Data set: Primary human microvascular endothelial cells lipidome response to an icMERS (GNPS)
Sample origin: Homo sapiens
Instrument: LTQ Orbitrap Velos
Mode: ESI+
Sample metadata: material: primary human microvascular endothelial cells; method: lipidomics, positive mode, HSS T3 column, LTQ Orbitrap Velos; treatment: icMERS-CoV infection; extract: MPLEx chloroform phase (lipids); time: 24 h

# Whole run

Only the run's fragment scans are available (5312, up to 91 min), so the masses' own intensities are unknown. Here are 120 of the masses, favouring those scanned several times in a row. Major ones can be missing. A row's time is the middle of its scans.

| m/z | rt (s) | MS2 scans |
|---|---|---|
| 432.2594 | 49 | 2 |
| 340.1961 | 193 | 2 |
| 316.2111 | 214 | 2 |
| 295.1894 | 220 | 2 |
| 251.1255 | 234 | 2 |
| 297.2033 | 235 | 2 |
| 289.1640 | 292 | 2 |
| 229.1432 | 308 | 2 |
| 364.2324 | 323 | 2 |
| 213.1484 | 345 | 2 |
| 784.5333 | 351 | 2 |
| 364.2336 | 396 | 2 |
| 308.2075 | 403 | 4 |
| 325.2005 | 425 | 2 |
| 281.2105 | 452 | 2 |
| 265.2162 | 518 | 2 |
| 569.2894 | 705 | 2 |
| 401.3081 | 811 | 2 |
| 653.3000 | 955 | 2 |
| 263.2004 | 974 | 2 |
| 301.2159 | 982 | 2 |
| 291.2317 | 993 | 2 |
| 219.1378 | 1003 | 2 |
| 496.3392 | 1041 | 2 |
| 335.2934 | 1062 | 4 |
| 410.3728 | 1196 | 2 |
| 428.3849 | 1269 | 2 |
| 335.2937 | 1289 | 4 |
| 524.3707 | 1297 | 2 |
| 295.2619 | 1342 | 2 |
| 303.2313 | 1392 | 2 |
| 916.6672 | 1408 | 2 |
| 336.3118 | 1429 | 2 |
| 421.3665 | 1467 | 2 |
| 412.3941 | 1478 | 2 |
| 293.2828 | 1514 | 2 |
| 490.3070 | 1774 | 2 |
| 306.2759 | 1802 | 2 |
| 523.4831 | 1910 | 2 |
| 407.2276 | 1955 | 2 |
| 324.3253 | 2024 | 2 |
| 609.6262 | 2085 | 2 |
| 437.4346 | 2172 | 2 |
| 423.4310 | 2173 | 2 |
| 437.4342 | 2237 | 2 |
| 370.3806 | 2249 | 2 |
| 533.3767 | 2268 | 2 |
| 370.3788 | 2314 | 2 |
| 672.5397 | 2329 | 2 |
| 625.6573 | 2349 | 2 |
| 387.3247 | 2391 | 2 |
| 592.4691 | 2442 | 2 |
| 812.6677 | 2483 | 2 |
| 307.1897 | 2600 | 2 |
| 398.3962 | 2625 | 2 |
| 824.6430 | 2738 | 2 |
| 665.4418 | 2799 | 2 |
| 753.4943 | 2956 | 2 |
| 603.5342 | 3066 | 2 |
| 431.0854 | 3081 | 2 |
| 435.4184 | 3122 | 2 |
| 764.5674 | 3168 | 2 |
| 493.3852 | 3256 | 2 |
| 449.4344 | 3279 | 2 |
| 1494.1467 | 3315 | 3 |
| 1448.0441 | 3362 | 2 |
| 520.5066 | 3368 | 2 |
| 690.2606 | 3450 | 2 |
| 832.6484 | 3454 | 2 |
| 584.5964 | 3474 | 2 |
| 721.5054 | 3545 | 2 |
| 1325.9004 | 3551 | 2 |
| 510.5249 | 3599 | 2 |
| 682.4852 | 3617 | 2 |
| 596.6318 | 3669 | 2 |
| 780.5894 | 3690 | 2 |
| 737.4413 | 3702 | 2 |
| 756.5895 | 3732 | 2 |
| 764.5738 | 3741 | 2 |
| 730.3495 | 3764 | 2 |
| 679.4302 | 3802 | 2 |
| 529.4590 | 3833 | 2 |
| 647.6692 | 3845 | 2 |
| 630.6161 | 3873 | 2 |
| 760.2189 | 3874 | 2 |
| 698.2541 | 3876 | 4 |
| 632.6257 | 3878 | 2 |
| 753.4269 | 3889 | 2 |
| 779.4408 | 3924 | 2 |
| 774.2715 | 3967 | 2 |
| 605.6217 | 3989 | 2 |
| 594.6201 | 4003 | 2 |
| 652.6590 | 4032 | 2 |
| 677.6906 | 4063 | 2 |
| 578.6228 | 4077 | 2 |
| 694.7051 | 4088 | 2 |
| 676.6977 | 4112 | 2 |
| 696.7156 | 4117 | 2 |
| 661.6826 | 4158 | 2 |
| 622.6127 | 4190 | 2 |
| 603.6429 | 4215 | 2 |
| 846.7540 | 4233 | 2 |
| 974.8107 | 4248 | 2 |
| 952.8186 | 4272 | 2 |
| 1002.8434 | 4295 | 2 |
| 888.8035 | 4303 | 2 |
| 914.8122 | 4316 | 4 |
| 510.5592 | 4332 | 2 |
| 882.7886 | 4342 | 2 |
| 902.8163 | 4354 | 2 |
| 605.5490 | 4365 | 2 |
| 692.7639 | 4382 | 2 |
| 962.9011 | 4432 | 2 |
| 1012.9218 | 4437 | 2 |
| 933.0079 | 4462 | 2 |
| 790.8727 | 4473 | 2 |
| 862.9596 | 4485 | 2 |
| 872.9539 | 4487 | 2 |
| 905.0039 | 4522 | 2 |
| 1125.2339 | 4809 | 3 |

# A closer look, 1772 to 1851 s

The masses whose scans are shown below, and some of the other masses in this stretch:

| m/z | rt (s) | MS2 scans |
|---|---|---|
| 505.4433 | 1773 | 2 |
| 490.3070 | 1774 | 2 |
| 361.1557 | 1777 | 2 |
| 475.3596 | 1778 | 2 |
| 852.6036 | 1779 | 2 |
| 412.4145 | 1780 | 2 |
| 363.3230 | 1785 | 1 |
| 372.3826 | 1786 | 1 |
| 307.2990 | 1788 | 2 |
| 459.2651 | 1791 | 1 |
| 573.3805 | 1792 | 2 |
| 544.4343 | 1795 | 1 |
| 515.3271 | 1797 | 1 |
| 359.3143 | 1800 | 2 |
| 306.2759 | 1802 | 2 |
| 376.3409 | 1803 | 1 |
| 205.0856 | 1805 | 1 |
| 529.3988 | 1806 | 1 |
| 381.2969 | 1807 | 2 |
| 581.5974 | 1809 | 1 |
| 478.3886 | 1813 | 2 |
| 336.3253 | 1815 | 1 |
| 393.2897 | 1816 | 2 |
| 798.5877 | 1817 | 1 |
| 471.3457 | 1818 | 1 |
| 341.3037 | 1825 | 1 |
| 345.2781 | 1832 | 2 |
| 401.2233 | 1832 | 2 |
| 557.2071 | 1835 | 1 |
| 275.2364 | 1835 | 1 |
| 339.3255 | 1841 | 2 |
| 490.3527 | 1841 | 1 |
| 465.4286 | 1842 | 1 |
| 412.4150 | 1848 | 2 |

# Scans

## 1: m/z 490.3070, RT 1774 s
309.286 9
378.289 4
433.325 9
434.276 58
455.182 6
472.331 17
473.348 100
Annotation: Ion formula probably C28H45NO4P+. This ion alone may not settle the call. Some main peaks are unassigned, so the spectrum may be mixed.

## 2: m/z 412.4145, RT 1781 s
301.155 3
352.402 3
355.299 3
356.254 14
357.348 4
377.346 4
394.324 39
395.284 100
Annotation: Ion formula probably C26H54NO2+. Some main peaks are unassigned, so the spectrum may be mixed.

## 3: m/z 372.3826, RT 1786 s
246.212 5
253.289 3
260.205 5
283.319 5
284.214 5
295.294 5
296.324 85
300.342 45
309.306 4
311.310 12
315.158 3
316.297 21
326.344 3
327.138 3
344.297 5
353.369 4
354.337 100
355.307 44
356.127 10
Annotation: The ion is C23H50NO2+. A better scan would help confirm this.

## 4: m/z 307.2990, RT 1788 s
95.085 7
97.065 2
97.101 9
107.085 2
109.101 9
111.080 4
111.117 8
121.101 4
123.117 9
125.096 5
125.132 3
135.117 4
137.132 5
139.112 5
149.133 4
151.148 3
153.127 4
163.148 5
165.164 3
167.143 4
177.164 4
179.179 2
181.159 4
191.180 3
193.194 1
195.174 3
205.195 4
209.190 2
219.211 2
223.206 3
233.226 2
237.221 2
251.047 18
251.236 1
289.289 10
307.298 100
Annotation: The ion is C21H39O+. Estimated probability 1.00.
Peak formulas, by exact mass:
307.298 C21H39O+ precursor
289.289 C21H37+ (loss of H2O)
251.236 C17H31O+ (loss of C4H8)
237.221 C16H29O+ (loss of C5H10)
233.226 C17H29+ (loss of C4H10O)
223.206 C15H27O+ (loss of C6H12)
219.211 C16H27+ (loss of C5H12O)
209.190 C14H25O+ (loss of C7H14)
205.195 C15H25+
195.174 C13H23O+
191.180 C14H23+
181.159 C12H21O+
179.179 C13H23+
177.164 C13H21+
167.143 C11H19O+
165.164 C12H21+
163.148 C12H19+
153.127 C10H17O+
151.148 C11H19+
149.133 C11H17+
139.112 C9H15O+
137.132 C10H17+
135.117 C10H15+
125.132 C9H17+
125.096 C8H13O+
123.117 C9H15+
121.101 C9H13+
111.117 C8H15+
111.080 C7H11O+
109.101 C8H13+
107.085 C8H11+
97.101 C7H13+
97.065 C6H9O+
95.085 C7H11+

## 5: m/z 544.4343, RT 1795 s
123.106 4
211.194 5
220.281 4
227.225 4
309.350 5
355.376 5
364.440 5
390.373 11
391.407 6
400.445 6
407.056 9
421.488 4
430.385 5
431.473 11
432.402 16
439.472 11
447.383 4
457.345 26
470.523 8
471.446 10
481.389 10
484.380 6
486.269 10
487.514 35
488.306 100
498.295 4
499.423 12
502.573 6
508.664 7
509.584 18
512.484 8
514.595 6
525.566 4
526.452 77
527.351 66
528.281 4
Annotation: Ion formula probably C34H58NO4+. A better scan would help confirm this. Some main peaks are unassigned, so the spectrum may be mixed.

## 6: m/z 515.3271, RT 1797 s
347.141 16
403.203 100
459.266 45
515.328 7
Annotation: C31H48O4P+; most likely C31H47O4P as [M+H]+. No structure assigned. Estimated probability 0.85.
Peak formulas, by exact mass:
515.328 C31H48O4P+ precursor
459.266 C27H40O4P+ (loss of C4H8)
403.203 C23H32O4P+
347.141 C19H24O4P+

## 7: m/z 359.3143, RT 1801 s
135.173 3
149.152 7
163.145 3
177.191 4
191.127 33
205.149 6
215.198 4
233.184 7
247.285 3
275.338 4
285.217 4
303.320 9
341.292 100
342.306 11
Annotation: Ion formula probably C21H43O4+. A better scan would help confirm this.

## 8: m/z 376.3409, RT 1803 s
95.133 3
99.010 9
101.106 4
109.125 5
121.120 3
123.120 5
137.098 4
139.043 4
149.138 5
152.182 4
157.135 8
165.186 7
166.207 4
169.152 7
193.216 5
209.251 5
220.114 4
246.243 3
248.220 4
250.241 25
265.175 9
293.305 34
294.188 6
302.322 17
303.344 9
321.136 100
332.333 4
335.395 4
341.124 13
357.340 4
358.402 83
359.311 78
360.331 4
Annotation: Ion formula probably C21H46NO4+. This ion alone may not settle the call.

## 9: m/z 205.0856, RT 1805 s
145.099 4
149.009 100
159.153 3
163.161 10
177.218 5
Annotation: Ion formula probably C12H13O3+. A better scan would help confirm this. Some main peaks are unassigned, so the spectrum may be mixed.

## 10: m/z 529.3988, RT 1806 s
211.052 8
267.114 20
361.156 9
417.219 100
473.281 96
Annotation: Ion formula probably C32H53N2O4+. This ion alone may not settle the call. Some main peaks are unassigned, so the spectrum may be mixed.

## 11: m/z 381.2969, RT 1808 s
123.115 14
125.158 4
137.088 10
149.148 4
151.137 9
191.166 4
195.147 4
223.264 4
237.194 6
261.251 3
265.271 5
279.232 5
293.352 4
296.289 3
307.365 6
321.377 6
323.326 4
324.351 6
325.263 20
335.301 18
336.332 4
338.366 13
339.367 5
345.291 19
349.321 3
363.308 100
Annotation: Ion formula probably C21H42NaO4+. A better scan would help confirm this. Some main peaks are unassigned, so the spectrum may be mixed.

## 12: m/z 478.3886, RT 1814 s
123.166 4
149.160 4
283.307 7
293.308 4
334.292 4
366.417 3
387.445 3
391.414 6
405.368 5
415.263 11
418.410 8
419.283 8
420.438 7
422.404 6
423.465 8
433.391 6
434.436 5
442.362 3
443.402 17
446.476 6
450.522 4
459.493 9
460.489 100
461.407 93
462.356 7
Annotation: The ion is C29H52NO4+. A better scan would help confirm this. Some main peaks are unassigned, so the spectrum may be mixed.

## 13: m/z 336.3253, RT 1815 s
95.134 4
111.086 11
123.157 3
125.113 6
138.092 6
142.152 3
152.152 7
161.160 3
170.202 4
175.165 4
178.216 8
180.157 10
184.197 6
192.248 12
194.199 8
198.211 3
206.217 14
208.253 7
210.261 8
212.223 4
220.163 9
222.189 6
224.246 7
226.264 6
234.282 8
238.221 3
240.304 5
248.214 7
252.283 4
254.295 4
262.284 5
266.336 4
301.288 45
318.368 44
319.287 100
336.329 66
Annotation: Neutral losses: H2O + NH3 to 301.288. Low-mass fragments fit 138.092 C8H12NO+.

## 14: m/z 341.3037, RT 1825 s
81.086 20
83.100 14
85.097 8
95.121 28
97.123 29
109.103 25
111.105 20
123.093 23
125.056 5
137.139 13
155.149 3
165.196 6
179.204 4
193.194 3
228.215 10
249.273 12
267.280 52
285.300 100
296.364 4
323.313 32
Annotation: Ion formula probably C21H41O3+. A better scan would help confirm this. Some main peaks are unassigned, so the spectrum may be mixed.

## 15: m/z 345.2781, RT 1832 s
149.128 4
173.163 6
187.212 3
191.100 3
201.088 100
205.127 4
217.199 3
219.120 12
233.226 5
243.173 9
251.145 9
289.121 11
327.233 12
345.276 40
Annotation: The ion is C23H37O2+. A better scan would help confirm this. Some main peaks are unassigned, so the spectrum may be mixed.

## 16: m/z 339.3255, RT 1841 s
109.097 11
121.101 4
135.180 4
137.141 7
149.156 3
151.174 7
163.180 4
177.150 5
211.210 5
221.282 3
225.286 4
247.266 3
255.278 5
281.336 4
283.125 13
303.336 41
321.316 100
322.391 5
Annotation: Probably FA 22:1, C22H42O2, as [M+H]+. Estimated probability 0.89.
Peak formulas, by exact mass:
321.316 C22H41O+ (loss of H2O)
121.101 C9H13+

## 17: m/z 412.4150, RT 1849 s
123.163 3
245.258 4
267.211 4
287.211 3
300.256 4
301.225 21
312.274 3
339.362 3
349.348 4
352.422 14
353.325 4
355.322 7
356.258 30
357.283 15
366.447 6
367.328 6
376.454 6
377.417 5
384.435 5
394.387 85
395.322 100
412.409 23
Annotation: Ion formula probably C26H54NO2+. A better scan would help confirm this. Some main peaks are unassigned, so the spectrum may be mixed.

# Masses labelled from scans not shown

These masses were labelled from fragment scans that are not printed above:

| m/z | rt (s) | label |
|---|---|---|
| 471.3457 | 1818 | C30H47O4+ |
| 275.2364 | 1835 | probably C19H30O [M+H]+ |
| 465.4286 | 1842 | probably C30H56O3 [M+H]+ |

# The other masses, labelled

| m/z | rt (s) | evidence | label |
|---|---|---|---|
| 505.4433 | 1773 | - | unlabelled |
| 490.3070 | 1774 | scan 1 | tentatively C28H45NO4P+ (the spectrum may be mixed) |
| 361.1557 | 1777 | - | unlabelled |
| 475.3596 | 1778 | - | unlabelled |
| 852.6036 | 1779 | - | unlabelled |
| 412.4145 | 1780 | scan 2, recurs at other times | tentatively C26H54NO2+ (the spectrum may be mixed) (perhaps background, or a peak's tail) |
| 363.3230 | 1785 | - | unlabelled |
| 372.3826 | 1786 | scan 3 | probably C23H50NO2+ |
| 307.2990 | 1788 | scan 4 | C21H39O+ |
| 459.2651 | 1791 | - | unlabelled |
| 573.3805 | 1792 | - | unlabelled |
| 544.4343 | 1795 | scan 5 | tentatively C34H58NO4+ (the spectrum may be mixed) |
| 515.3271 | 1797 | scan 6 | probably C31H47O4P [M+H]+ |
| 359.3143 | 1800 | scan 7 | tentatively C21H43O4+ |
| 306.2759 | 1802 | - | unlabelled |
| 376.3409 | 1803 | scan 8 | tentatively C21H46NO4+ |
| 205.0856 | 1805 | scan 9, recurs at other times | tentatively C12H13O3+ (the spectrum may be mixed) (perhaps background, or a peak's tail) |
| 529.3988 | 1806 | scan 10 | tentatively C32H53N2O4+ (the spectrum may be mixed) |
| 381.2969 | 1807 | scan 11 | tentatively C21H42NaO4+ (the spectrum may be mixed) |
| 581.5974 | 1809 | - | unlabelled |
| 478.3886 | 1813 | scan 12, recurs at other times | probably C29H52NO4+ (the spectrum may be mixed) (perhaps background, or a peak's tail) |
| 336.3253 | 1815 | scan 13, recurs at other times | unlabelled (perhaps background, or a peak's tail) |
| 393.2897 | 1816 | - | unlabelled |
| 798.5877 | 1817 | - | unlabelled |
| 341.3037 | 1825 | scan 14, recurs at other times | tentatively C21H41O3+ (the spectrum may be mixed) (perhaps background, or a peak's tail) |
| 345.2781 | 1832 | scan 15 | probably C23H37O2+ (the spectrum may be mixed) |
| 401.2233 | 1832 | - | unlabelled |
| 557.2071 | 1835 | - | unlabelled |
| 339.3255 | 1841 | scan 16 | likely FA 22:1, C22H42O2 [M+H]+ |
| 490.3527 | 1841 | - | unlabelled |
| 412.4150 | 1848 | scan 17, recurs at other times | tentatively C26H54NO2+ (the spectrum may be mixed) (perhaps background, or a peak's tail) |